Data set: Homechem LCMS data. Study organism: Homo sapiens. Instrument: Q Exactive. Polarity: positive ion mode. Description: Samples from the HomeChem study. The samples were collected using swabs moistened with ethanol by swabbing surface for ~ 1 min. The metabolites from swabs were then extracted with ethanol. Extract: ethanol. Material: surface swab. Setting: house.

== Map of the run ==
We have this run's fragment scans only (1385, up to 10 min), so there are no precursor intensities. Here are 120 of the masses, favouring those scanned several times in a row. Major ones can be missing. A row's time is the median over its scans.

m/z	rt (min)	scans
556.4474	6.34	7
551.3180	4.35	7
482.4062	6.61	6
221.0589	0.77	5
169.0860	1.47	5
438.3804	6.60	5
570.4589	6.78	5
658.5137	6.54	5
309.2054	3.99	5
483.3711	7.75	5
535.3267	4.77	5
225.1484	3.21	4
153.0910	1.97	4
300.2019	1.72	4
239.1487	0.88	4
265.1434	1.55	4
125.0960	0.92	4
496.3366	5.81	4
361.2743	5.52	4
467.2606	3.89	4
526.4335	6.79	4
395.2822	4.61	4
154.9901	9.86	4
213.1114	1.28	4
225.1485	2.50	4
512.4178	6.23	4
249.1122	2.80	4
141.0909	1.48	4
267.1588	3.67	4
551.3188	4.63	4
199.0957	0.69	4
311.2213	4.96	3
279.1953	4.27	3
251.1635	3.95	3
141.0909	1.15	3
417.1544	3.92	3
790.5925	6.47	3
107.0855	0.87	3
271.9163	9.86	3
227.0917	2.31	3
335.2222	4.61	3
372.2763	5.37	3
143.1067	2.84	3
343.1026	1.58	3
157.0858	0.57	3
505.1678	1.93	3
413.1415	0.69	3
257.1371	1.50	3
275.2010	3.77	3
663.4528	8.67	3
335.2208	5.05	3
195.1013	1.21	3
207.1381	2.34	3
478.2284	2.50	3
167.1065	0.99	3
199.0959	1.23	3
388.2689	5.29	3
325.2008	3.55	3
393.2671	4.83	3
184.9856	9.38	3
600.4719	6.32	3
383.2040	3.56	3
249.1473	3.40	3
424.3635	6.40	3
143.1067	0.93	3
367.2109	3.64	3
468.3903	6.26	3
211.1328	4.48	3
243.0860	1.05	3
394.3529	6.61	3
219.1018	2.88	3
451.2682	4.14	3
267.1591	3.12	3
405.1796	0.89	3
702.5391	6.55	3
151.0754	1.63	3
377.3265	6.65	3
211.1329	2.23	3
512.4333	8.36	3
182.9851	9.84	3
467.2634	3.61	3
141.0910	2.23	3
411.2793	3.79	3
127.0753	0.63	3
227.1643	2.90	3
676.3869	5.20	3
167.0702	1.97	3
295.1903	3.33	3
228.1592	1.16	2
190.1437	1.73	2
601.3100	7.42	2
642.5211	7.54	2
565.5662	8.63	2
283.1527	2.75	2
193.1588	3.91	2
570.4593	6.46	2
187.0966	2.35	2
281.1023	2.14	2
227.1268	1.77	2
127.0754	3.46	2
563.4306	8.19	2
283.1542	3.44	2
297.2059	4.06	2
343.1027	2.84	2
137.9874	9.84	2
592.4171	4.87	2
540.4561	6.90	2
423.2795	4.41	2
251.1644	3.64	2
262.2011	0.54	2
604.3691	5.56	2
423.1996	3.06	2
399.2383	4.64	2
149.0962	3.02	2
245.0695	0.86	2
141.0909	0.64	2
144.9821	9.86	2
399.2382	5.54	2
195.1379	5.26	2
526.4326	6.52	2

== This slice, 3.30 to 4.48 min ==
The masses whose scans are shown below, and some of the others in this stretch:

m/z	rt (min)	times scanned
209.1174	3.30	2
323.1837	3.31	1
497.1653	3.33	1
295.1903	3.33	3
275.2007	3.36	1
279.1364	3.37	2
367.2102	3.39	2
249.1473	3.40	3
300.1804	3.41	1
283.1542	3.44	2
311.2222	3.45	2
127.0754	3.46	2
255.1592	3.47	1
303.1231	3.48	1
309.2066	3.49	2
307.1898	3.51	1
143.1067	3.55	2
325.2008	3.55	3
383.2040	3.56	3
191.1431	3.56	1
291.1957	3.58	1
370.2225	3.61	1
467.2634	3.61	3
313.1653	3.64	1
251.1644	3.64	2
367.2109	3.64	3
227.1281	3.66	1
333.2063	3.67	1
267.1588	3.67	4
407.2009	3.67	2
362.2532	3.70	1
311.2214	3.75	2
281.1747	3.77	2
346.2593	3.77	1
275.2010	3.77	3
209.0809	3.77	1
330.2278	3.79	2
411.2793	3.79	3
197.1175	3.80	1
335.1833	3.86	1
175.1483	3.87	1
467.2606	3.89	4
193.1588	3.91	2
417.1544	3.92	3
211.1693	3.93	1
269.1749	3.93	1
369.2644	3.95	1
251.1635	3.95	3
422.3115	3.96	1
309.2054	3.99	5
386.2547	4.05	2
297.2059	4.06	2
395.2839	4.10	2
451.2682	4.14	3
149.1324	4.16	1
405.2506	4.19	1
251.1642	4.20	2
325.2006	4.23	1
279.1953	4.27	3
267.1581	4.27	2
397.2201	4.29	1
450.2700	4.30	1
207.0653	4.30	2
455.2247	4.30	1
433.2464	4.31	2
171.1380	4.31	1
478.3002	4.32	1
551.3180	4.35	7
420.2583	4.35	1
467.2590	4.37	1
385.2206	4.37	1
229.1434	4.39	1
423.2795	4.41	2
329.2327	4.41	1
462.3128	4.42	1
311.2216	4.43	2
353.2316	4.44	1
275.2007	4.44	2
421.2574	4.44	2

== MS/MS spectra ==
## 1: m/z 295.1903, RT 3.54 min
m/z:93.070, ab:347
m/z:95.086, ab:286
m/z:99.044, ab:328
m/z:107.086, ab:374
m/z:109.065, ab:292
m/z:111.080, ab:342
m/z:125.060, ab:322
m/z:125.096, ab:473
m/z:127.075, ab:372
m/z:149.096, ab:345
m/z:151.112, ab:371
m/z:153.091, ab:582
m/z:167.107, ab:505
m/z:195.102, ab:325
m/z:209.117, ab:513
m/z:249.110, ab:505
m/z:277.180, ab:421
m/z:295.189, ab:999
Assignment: Composition C17H27O4+; not identified further. (p = 0.99).
Assigned peaks:
  93.070 C7H9+
  95.086 C7H11+
  99.044 C5H7O2+
  107.086 C8H11+
  109.065 C7H9O+
  111.080 C7H11O+
  125.060 C7H9O2+
  127.075 C7H11O2+
  149.096 C10H13O+
  151.112 C10H15O+
  153.091 C9H13O2+
  167.107 C10H15O2+
  195.102 C11H15O3+
  209.117 C12H17O3+
  277.180 C17H25O3+
  295.189 C17H27O4+ (precursor)

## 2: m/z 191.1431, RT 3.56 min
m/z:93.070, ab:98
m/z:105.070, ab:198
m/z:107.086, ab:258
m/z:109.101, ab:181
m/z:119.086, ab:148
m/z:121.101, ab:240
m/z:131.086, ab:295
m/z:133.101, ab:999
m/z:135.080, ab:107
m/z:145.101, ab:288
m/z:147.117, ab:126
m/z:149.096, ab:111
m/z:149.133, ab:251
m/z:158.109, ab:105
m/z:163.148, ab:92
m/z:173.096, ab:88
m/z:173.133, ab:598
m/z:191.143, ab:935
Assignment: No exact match. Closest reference: b-Caryophyllene oxide, C=C1CCC2OC2(C)CCC2C1CC2(C)C ([M+H]+ 221.1900), shifted by -30.0470 (-C2H6). 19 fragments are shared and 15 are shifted. Likely C13H18O, observed as [M+H]+. The link is tentative.
Assigned peaks:
  93.070 C7H9+
  105.070 C8H9+
  107.086 C8H11+
  109.101 C8H13+
  119.086 C9H11+
  131.086 C10H11+
  133.101 C10H13+
  135.080 C9H11O+
  145.101 C11H13+
  147.117 C11H15+
  149.096 C10H13O+
  149.133 C11H17+
  163.148 C12H19+
  173.133 C13H17+
  191.143 C13H19O+ (precursor)

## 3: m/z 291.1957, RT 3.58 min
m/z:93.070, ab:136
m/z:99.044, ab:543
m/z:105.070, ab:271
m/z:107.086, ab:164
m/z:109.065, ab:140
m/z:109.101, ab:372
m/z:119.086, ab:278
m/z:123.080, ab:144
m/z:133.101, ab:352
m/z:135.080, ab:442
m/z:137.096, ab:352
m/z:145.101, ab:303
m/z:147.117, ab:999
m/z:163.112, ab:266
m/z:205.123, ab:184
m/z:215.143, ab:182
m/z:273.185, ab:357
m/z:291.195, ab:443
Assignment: Composition C18H27O3+; not identified further. (p = 1.00).
Assigned peaks:
  93.070 C7H9+
  99.044 C5H7O2+
  105.070 C8H9+
  107.086 C8H11+
  109.065 C7H9O+
  109.101 C8H13+
  119.086 C9H11+
  123.080 C8H11O+
  133.101 C10H13+
  135.080 C9H11O+
  137.096 C9H13O+
  145.101 C11H13+
  147.117 C11H15+
  163.112 C11H15O+
  205.123 C13H17O2+
  215.143 C15H19O+
  273.185 C18H25O2+
  291.195 C18H27O3+ (precursor)

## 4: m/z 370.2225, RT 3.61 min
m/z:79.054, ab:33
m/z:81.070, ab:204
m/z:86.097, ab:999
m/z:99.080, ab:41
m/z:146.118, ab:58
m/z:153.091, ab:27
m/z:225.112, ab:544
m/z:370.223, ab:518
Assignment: Tentative composition C19H32NO6+. (p = 0.73).
Assigned peaks:
  81.070 C6H9+
  86.097 C5H12N+
  99.080 C6H11O+
  146.118 C7H16NO2+
  225.112 C12H17O4+
  370.223 C19H32NO6+ (precursor)

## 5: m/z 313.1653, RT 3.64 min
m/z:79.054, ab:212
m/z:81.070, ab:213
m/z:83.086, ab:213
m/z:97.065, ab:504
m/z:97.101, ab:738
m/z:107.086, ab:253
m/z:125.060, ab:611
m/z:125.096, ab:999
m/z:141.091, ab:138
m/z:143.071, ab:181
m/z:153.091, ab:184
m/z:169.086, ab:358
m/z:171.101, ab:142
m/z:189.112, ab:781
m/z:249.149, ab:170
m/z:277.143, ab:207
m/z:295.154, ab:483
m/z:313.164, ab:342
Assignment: Ion C16H25O6+, likely [M+H]+ of C16H24O6; structure open. (p = 0.84).
Assigned peaks:
  79.054 C6H7+
  81.070 C6H9+
  83.086 C6H11+
  97.065 C6H9O+
  97.101 C7H13+
  107.086 C8H11+
  125.060 C7H9O2+
  141.091 C8H13O2+
  143.071 C7H11O3+
  153.091 C9H13O2+
  169.086 C9H13O3+
  171.101 C9H15O3+
  189.112 C9H17O4+
  249.149 C15H21O3+
  277.143 C16H21O4+
  295.154 C16H23O5+
  313.164 C16H25O6+ (precursor)

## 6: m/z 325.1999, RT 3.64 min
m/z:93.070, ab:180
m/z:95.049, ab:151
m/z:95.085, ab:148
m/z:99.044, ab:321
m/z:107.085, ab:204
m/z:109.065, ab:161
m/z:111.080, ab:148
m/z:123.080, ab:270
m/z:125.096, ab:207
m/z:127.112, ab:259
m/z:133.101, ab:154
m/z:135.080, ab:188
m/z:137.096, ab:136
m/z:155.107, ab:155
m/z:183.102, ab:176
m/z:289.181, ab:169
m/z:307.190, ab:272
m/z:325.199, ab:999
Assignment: Composition C18H29O5+; not identified further. (p = 0.92).
Assigned peaks:
  93.070 C7H9+
  95.049 C6H7O+
  95.085 C7H11+
  99.044 C5H7O2+
  107.085 C8H11+
  109.065 C7H9O+
  111.080 C7H11O+
  123.080 C8H11O+
  127.112 C8H15O+
  133.101 C10H13+
  135.080 C9H11O+
  137.096 C9H13O+
  155.107 C9H15O2+
  183.102 C10H15O3+
  289.181 C18H25O3+
  307.190 C18H27O4+
  325.199 C18H29O5+ (precursor)

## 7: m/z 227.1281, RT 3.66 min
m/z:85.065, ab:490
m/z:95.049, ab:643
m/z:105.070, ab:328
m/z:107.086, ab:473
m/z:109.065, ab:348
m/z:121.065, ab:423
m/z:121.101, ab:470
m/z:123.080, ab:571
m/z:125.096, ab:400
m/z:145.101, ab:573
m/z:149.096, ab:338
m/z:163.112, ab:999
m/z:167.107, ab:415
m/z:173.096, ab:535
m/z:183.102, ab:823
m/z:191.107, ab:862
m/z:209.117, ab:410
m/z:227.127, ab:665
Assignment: Composition C12H19O4+; not identified further. (p = 1.00).
Assigned peaks:
  85.065 C5H9O+
  95.049 C6H7O+
  105.070 C8H9+
  107.086 C8H11+
  109.065 C7H9O+
  121.065 C8H9O+
  123.080 C8H11O+
  145.101 C11H13+
  149.096 C10H13O+
  163.112 C11H15O+
  167.107 C10H15O2+
  173.096 C12H13O+
  183.102 C10H15O3+
  191.107 C12H15O2+
  209.117 C12H17O3+
  227.127 C12H19O4+ (precursor)

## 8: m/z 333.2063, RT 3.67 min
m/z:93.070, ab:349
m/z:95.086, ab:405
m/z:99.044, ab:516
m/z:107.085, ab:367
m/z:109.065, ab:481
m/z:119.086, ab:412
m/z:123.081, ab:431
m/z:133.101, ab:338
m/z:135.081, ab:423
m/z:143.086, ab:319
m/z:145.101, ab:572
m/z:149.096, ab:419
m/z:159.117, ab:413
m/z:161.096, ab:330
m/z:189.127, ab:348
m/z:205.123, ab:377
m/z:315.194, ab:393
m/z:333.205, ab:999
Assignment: Composition C20H29O4+; not identified further. (p = 1.00).
Assigned peaks:
  93.070 C7H9+
  95.086 C7H11+
  99.044 C5H7O2+
  107.085 C8H11+
  109.065 C7H9O+
  119.086 C9H11+
  123.081 C8H11O+
  133.101 C10H13+
  135.081 C9H11O+
  143.086 C11H11+
  145.101 C11H13+
  149.096 C10H13O+
  159.117 C12H15+
  161.096 C11H13O+
  189.127 C13H17O+
  205.123 C13H17O2+
  333.205 C20H29O4+ (precursor)

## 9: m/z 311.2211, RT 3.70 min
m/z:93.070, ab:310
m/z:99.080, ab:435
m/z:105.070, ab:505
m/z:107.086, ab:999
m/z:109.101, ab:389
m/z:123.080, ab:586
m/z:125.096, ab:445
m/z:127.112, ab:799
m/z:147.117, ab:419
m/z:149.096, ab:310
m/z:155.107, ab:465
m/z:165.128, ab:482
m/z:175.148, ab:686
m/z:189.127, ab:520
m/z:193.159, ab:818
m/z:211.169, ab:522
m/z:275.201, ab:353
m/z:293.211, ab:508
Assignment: Composition C18H31O4+; not identified further. (p = 1.00).
Assigned peaks:
  93.070 C7H9+
  99.080 C6H11O+
  105.070 C8H9+
  107.086 C8H11+
  109.101 C8H13+
  123.080 C8H11O+
  127.112 C8H15O+
  147.117 C11H15+
  149.096 C10H13O+
  155.107 C9H15O2+
  165.128 C11H17O+
  175.148 C13H19+
  193.159 C13H21O+
  211.169 C13H23O2+
  275.201 C18H27O2+
  293.211 C18H29O3+

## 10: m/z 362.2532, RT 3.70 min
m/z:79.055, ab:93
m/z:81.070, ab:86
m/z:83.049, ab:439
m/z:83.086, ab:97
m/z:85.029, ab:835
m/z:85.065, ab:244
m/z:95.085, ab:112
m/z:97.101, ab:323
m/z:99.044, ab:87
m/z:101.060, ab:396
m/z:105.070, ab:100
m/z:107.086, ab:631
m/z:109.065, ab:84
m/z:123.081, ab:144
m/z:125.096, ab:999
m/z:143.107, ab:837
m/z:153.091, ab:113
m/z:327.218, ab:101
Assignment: Ion C18H36NO6+, likely [M+NH4]+ of C18H32O6; structure open. (p = 0.98).
Assigned peaks:
  79.055 C6H7+
  81.070 C6H9+
  83.049 C5H7O+
  83.086 C6H11+
  85.029 C4H5O2+
  85.065 C5H9O+
  95.085 C7H11+
  97.101 C7H13+
  99.044 C5H7O2+
  101.060 C5H9O2+
  105.070 C8H9+
  107.086 C8H11+
  109.065 C7H9O+
  123.081 C8H11O+
  143.107 C8H15O2+
  153.091 C9H13O2+
  327.218 C18H31O5+

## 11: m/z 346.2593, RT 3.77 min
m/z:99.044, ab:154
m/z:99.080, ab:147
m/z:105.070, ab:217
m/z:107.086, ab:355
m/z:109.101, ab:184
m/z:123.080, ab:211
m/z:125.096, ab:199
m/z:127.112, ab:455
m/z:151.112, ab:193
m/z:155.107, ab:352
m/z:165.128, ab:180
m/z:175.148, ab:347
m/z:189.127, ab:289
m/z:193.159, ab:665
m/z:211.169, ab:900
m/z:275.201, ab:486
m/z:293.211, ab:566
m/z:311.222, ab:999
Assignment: Ion C18H36NO5+, likely [M+NH4]+ of C18H32O5; structure open. (p = 0.91).
Assigned peaks:
  99.044 C5H7O2+
  99.080 C6H11O+
  105.070 C8H9+
  107.086 C8H11+
  109.101 C8H13+
  123.080 C8H11O+
  127.112 C8H15O+
  151.112 C10H15O+
  155.107 C9H15O2+
  165.128 C11H17O+
  175.148 C13H19+
  189.127 C13H17O+
  211.169 C13H23O2+
  275.201 C18H27O2+
  293.211 C18H29O3+
  311.222 C18H31O4+

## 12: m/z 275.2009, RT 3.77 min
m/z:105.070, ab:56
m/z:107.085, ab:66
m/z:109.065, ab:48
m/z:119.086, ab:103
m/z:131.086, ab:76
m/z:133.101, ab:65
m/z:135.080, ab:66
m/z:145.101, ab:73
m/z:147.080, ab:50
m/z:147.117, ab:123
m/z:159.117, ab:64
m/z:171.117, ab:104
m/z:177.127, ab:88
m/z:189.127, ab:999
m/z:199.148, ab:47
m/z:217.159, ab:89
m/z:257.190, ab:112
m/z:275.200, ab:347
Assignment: Composition C18H27O2+; not identified further. (p = 1.00).
Assigned peaks:
  105.070 C8H9+
  107.085 C8H11+
  109.065 C7H9O+
  119.086 C9H11+
  131.086 C10H11+
  133.101 C10H13+
  135.080 C9H11O+
  145.101 C11H13+
  147.080 C10H11O+
  147.117 C11H15+
  159.117 C12H15+
  171.117 C13H15+
  177.127 C12H17O+
  189.127 C13H17O+
  199.148 C15H19+
  217.159 C15H21O+
  257.190 C18H25O+
  275.200 C18H27O2+ (precursor)

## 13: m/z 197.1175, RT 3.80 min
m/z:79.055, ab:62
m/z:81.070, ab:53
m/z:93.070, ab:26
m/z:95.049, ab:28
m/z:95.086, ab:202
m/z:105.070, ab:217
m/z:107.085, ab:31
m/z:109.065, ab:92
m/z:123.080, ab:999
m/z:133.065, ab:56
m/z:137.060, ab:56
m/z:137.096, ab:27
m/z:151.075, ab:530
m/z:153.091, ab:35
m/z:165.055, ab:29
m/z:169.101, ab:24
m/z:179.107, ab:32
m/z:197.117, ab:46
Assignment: Composition C11H17O3+; not identified further. (p = 1.00).
Assigned peaks:
  79.055 C6H7+
  81.070 C6H9+
  95.086 C7H11+
  105.070 C8H9+
  109.065 C7H9O+
  123.080 C8H11O+
  133.065 C9H9O+
  137.060 C8H9O2+
  151.075 C9H11O2+
  197.117 C11H17O3+ (precursor)

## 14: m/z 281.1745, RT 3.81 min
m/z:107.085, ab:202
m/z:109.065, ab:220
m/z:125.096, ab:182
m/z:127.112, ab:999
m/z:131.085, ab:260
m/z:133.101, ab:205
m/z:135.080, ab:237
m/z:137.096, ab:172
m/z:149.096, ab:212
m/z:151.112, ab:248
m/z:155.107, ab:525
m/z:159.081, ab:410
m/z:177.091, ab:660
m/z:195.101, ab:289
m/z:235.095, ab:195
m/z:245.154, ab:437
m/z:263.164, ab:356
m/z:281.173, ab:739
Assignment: Composition C16H25O4+; not identified further. (p = 0.99).
Assigned peaks:
  107.085 C8H11+
  109.065 C7H9O+
  127.112 C8H15O+
  131.085 C10H11+
  133.101 C10H13+
  135.080 C9H11O+
  137.096 C9H13O+
  149.096 C10H13O+
  151.112 C10H15O+
  155.107 C9H15O2+
  177.091 C11H13O2+
  195.101 C11H15O3+
  245.154 C16H21O2+
  263.164 C16H23O3+
  281.173 C16H25O4+ (precursor)

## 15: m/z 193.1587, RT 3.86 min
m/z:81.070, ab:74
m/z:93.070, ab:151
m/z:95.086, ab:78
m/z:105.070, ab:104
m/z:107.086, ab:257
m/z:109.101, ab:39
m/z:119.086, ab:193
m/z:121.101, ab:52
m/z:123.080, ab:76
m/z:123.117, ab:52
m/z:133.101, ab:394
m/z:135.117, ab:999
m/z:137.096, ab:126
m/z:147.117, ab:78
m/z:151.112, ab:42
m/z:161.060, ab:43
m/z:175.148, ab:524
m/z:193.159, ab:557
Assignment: Composition C13H21O+; not identified further. (p = 1.00).
Assigned peaks:
  81.070 C6H9+
  93.070 C7H9+
  95.086 C7H11+
  105.070 C8H9+
  107.086 C8H11+
  119.086 C9H11+
  123.080 C8H11O+
  123.117 C9H15+
  133.101 C10H13+
  135.117 C10H15+
  137.096 C9H13O+
  147.117 C11H15+
  151.112 C10H15O+
  175.148 C13H19+
  193.159 C13H21O+ (precursor)

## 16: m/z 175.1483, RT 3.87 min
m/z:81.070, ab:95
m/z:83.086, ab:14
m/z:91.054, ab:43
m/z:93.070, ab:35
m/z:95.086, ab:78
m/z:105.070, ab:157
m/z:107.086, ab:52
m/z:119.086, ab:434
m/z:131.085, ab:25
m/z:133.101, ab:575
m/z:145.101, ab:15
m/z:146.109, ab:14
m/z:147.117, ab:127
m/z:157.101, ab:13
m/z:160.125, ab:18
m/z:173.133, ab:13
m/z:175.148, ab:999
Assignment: Composition C13H19+; not identified further. (p = 1.00).
Assigned peaks:
  81.070 C6H9+
  91.054 C7H7+
  93.070 C7H9+
  95.086 C7H11+
  105.070 C8H9+
  107.086 C8H11+
  119.086 C9H11+
  131.085 C10H11+
  133.101 C10H13+
  147.117 C11H15+
  175.148 C13H19+ (precursor)

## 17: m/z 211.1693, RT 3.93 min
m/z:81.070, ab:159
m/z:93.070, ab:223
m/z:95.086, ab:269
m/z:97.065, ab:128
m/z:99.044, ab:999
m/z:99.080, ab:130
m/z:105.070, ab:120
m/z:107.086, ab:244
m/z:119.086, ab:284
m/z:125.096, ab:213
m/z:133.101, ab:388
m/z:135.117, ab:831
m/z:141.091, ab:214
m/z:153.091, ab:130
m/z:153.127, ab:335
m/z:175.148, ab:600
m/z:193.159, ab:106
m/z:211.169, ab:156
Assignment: Ion C13H23O2+, likely [M+H]+ of C13H22O2; structure open. (p = 0.98).
Assigned peaks:
  81.070 C6H9+
  93.070 C7H9+
  95.086 C7H11+
  97.065 C6H9O+
  99.044 C5H7O2+
  99.080 C6H11O+
  105.070 C8H9+
  107.086 C8H11+
  133.101 C10H13+
  135.117 C10H15+
  141.091 C8H13O2+
  153.091 C9H13O2+
  153.127 C10H17O+
  175.148 C13H19+
  193.159 C13H21O+
  211.169 C13H23O2+ (precursor)

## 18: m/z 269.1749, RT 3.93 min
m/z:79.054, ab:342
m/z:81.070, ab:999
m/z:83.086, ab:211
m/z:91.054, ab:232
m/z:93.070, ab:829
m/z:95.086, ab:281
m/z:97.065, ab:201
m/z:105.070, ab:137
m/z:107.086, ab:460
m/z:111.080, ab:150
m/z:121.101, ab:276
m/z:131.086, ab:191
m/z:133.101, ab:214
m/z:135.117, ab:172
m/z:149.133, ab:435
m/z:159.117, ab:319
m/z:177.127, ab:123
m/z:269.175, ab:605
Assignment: Composition C15H25O4+; not identified further. (p = 1.00).
Assigned peaks:
  79.054 C6H7+
  81.070 C6H9+
  83.086 C6H11+
  91.054 C7H7+
  93.070 C7H9+
  95.086 C7H11+
  97.065 C6H9O+
  105.070 C8H9+
  107.086 C8H11+
  111.080 C7H11O+
  131.086 C10H11+
  133.101 C10H13+
  135.117 C10H15+
  149.133 C11H17+
  159.117 C12H15+
  177.127 C12H17O+
  269.175 C15H25O4+ (precursor)

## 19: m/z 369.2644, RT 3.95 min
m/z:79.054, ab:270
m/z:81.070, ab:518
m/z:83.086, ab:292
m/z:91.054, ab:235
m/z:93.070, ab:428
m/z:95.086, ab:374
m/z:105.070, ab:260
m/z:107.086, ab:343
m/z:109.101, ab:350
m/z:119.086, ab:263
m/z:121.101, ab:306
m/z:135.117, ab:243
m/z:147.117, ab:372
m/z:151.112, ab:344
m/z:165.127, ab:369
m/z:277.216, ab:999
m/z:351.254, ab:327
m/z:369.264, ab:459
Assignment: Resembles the [M+H]+ spectrum of MG 18:2 (m/z 355.2843); the precursor differs by +O -H2. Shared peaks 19, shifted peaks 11. Formula C21H36O5, [M+H]+. The link is tentative.
Assigned peaks:
  79.054 C6H7+
  81.070 C6H9+
  83.086 C6H11+
  91.054 C7H7+
  93.070 C7H9+
  95.086 C7H11+
  105.070 C8H9+
  107.086 C8H11+
  109.101 C8H13+
  119.086 C9H11+
  135.117 C10H15+
  147.117 C11H15+
  151.112 C10H15O+
  165.127 C11H17O+
  277.216 C18H29O2+
  351.254 C21H35O4+
  369.264 C21H37O5+ (precursor)

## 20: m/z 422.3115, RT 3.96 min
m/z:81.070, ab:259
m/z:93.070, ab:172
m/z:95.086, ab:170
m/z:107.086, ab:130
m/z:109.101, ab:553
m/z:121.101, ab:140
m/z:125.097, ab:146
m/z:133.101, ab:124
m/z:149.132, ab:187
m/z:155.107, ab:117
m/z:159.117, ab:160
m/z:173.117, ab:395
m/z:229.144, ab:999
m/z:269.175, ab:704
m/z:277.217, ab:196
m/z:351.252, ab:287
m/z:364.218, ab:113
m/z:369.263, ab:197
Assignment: Tentatively the lipid MG 18:1;O3 (C21H40O7, [M+NH4]+). (p = 0.70).
Assigned peaks:
  81.070 C6H9+
  93.070 C7H9+
  95.086 C7H11+
  107.086 C8H11+
  109.101 C8H13+
  133.101 C10H13+
  149.132 C11H17+
  155.107 C9H15O2+
  159.117 C12H15+
  173.117 C9H17O3+
  229.144 C12H21O4+
  277.217 C18H29O2+
  351.252 C21H35O4+
  369.263 C21H37O5+

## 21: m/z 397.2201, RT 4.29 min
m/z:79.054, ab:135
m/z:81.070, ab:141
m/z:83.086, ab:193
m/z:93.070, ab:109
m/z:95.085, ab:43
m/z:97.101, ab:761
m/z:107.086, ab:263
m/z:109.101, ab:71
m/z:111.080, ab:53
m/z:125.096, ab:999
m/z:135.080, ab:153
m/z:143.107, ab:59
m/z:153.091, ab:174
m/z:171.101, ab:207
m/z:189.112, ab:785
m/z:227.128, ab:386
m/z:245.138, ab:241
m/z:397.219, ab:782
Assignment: Tentative composition C19H34NaO7+. This ion alone may not settle the call. (p = 0.65).
Assigned peaks:
  79.054 C6H7+
  81.070 C6H9+
  83.086 C6H11+
  93.070 C7H9+
  95.085 C7H11+
  97.101 C7H13+
  107.086 C8H11+
  109.101 C8H13+
  111.080 C7H11O+
  135.080 C9H11O+
  143.107 C8H15O2+
  153.091 C9H13O2+
  171.101 C9H15O3+
  189.112 C9H17O4+
  227.128 C12H19O4+
  245.138 C12H21O5+
  397.219 C19H34NaO7+ (precursor)

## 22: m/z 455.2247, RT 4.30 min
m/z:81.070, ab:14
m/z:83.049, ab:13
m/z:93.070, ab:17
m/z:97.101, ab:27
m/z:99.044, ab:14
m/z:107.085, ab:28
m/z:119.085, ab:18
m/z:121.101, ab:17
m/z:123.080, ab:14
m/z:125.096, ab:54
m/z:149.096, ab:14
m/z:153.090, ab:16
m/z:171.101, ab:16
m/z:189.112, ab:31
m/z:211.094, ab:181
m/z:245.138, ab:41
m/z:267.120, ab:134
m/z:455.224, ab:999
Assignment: Tentative composition C21H36NaO9+.
Assigned peaks:
  81.070 C6H9+
  83.049 C5H7O+
  93.070 C7H9+
  97.101 C7H13+
  99.044 C5H7O2+
  107.085 C8H11+
  119.085 C9H11+
  123.080 C8H11O+
  149.096 C10H13O+
  153.090 C9H13O2+
  171.101 C9H15O3+
  189.112 C9H17O4+
  211.094 C9H16NaO4+
  245.138 C12H21O5+
  267.120 C12H20NaO5+
  455.224 C21H36NaO9+ (precursor)

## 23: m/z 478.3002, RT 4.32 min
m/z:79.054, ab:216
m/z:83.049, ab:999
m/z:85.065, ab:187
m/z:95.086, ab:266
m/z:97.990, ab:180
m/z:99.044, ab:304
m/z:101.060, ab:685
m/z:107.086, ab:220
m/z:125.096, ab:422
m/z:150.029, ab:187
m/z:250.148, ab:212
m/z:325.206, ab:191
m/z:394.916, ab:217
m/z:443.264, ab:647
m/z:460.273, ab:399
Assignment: Ion C23H44NO9+, likely [M+NH4]+ of C23H40O9; structure open. (p = 0.83).
Assigned peaks:
  79.054 C6H7+
  83.049 C5H7O+
  85.065 C5H9O+
  95.086 C7H11+
  99.044 C5H7O2+
  101.060 C5H9O2+
  107.086 C8H11+
  443.264 C23H39O8+

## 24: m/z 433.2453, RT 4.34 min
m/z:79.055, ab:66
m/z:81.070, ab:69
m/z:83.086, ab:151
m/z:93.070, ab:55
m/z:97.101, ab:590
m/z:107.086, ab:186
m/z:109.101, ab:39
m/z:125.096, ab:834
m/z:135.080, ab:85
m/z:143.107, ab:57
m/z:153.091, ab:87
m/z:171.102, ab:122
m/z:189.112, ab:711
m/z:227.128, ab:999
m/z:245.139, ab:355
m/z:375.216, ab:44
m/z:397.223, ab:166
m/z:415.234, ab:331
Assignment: Reads as magnesium adduct ion (MgC18H39N3O5S+). (p = 0.54)

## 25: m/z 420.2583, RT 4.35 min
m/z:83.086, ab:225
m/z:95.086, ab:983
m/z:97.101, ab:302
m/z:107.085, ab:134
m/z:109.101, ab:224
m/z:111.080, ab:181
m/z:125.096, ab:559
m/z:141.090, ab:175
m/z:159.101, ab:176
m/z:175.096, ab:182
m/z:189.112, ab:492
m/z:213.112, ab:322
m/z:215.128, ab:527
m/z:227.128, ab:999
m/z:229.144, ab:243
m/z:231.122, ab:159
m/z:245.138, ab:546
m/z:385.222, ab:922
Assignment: Tentative composition C20H38NO8+.
Assigned peaks:
  83.086 C6H11+
  95.086 C7H11+
  97.101 C7H13+
  107.085 C8H11+
  109.101 C8H13+
  111.080 C7H11O+
  141.090 C8H13O2+
  159.101 C8H15O3+
  175.096 C8H15O4+
  189.112 C9H17O4+
  213.112 C11H17O4+
  215.128 C11H19O4+
  227.128 C12H19O4+
  229.144 C12H21O4+
  245.138 C12H21O5+
  385.222 C20H33O7+

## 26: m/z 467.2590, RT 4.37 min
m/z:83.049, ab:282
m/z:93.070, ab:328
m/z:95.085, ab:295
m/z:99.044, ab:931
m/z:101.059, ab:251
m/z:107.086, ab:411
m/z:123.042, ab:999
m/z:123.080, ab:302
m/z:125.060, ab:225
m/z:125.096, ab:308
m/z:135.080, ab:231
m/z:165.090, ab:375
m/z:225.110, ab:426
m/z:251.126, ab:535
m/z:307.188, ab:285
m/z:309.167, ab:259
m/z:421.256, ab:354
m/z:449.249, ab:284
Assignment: Losses from the precursor: H2O to 449.249. By mass alone: 135.080 C9H11O+, 125.060 C7H9O2+, 123.080 C8H11O+, 107.086 C8H11+, 101.059 C5H9O2+, 99.044 C5H7O2+, 95.085 C7H11+, 93.070 C7H9+, 83.049 C5H7O+. No formula scored well. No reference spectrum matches.

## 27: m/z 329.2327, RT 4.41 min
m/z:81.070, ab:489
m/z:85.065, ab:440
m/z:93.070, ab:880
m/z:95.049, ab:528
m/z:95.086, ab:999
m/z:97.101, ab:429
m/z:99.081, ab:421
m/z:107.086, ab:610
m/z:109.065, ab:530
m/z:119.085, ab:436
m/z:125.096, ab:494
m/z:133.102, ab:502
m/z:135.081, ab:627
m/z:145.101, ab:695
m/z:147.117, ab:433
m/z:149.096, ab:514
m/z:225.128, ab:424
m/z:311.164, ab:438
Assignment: Ion C18H33O5+, likely [M+H]+ of C18H32O5; structure open. This scan alone may not settle the call. (p = 0.75).
Assigned peaks:
  81.070 C6H9+
  85.065 C5H9O+
  93.070 C7H9+
  95.049 C6H7O+
  95.086 C7H11+
  97.101 C7H13+
  99.081 C6H11O+
  107.086 C8H11+
  109.065 C7H9O+
  119.085 C9H11+
  133.102 C10H13+
  135.081 C9H11O+
  145.101 C11H13+
  147.117 C11H15+
  149.096 C10H13O+

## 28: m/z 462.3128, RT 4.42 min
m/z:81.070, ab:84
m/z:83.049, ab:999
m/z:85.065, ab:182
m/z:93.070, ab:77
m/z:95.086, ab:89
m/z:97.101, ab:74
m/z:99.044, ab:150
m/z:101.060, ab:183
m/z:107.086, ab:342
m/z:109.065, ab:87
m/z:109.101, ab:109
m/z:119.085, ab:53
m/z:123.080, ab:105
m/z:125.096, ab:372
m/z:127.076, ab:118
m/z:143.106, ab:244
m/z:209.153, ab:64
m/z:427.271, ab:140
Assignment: By mass alone: 143.106 C8H15O2+, 127.076 C7H11O2+, 123.080 C8H11O+, 119.085 C9H11+, 109.101 C8H13+, 109.065 C7H9O+, 107.086 C8H11+, 101.060 C5H9O2+, 99.044 C5H7O2+, 97.101 C7H13+, 95.086 C7H11+, 93.070 C7H9+, 85.065 C5H9O+, 83.049 C5H7O+, 81.070 C6H9+. Tentative formulas, best first: C27H45NO3P+ 0.10. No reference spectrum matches.

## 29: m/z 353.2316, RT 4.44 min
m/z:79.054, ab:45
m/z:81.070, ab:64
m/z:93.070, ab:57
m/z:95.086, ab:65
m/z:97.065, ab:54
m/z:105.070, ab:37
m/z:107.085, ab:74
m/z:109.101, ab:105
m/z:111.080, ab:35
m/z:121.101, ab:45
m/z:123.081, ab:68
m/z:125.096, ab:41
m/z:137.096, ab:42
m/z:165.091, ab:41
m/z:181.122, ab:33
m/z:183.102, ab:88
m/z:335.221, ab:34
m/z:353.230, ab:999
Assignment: Composition C20H33O5+; not identified further. This scan alone may not settle the call. (p = 0.97).
Assigned peaks:
  79.054 C6H7+
  81.070 C6H9+
  93.070 C7H9+
  95.086 C7H11+
  97.065 C6H9O+
  105.070 C8H9+
  107.085 C8H11+
  109.101 C8H13+
  111.080 C7H11O+
  123.081 C8H11O+
  137.096 C9H13O+
  165.091 C10H13O2+
  181.122 C11H17O2+
  183.102 C10H15O3+
  335.221 C20H31O4+
  353.230 C20H33O5+ (precursor)

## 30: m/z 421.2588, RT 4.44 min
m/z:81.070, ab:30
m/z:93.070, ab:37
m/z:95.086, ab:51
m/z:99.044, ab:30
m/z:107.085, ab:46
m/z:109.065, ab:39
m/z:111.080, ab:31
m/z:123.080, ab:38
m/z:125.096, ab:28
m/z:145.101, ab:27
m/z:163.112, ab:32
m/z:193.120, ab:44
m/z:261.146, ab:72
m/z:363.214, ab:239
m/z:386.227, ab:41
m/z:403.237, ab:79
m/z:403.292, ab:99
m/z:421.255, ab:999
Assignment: By mass alone: 163.112 C11H15O+, 145.101 C11H13+, 123.080 C8H11O+, 111.080 C7H11O+, 109.065 C7H9O+, 107.085 C8H11+, 99.044 C5H7O2+, 95.086 C7H11+, 93.070 C7H9+, 81.070 C6H9+. No formula scored well. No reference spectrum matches.

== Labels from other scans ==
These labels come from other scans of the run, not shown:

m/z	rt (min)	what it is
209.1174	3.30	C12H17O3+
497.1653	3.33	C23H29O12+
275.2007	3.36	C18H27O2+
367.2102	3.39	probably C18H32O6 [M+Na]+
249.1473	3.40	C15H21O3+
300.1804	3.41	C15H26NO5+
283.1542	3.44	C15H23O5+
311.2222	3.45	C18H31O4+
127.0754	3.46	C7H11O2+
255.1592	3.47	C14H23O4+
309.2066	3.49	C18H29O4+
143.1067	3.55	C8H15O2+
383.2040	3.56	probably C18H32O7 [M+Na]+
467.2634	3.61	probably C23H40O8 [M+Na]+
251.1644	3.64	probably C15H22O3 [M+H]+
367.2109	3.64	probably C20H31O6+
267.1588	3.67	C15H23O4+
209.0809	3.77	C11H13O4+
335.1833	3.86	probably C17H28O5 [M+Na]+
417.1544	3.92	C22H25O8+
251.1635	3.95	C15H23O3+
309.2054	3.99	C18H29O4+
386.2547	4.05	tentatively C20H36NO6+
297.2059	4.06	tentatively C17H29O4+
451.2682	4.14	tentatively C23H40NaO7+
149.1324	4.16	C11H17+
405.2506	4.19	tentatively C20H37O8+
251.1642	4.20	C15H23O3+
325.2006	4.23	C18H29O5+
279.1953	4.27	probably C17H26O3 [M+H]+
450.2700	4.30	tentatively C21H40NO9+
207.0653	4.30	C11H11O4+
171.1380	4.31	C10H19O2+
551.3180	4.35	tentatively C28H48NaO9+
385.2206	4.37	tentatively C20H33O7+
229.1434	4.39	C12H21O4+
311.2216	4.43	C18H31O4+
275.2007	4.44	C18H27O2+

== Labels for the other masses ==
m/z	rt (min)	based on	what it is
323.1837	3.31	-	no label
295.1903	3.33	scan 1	C17H27O4+
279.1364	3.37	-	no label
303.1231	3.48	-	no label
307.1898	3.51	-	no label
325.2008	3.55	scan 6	C18H29O5+
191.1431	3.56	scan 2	probably C13H18O [M+H]+
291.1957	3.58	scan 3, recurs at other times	C18H27O3+ (perhaps background, or a peak's tail)
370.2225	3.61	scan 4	tentatively C19H32NO6+
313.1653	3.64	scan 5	probably C16H24O6 [M+H]+
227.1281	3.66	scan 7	C12H19O4+
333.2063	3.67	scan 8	C20H29O4+
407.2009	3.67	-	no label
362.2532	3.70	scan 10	probably C18H32O6 [M+NH4]+
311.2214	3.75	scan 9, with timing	probably [M+H-H2O]+ of the molecule that gives 346.2593 (C18H32O5)
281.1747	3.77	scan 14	C16H25O4+
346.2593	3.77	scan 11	probably C18H32O5 [M+NH4]+
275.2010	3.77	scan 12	C18H27O2+
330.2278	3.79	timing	probably [M+NH4]+ of the molecule that gives 335.1833 (C17H28O5)
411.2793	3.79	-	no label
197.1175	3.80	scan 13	C11H17O3+
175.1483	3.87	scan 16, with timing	probably [M+H-2H2O]+ of the molecule that gives 211.1693 (C13H22O2)
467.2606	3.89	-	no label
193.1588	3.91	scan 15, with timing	probably [M+H-H2O]+ of the molecule that gives 211.1693 (C13H22O2)
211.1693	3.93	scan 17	probably C13H22O2 [M+H]+
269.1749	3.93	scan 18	C15H25O4+
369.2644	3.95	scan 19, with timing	probably [M+H-2H2O]+ of the molecule that gives 422.3115 (tentatively MG 18:1;O3)
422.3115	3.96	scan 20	tentatively MG 18:1;O3, C21H40O7 [M+NH4]+
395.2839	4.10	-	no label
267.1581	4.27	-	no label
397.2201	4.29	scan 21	tentatively C19H34NaO7+
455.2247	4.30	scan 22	tentatively C21H36NaO9+
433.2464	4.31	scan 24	probably a magnesium adduct ion
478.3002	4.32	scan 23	probably C23H40O9 [M+NH4]+
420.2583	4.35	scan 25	tentatively C20H38NO8+
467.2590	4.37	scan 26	no label
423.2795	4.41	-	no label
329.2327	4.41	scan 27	probably C18H32O5 [M+H]+
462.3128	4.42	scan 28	no label
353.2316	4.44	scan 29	probably C20H33O5+
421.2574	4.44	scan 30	no label

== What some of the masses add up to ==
- At 3.77 min, 2 masses probably come from one molecule, C18H32O5: 346.2593 [M+NH4]+ and 311.2214 [M+H-H2O]+.
- At 3.86 min, 2 masses probably come from one molecule, C17H28O5: 335.1833 [M+Na]+ and 330.2278 [M+NH4]+.
- At 3.93 min, 3 masses probably come from one molecule, C13H22O2: 211.1693 [M+H]+, 193.1588 [M+H-H2O]+ and 175.1483 [M+H-2H2O]+.
- At 3.96 min, 2 masses probably come from one molecule, tentatively MG 18:1;O3 (C21H40O7): 422.3115 [M+NH4]+ and 369.2644 [M+H-2H2O]+.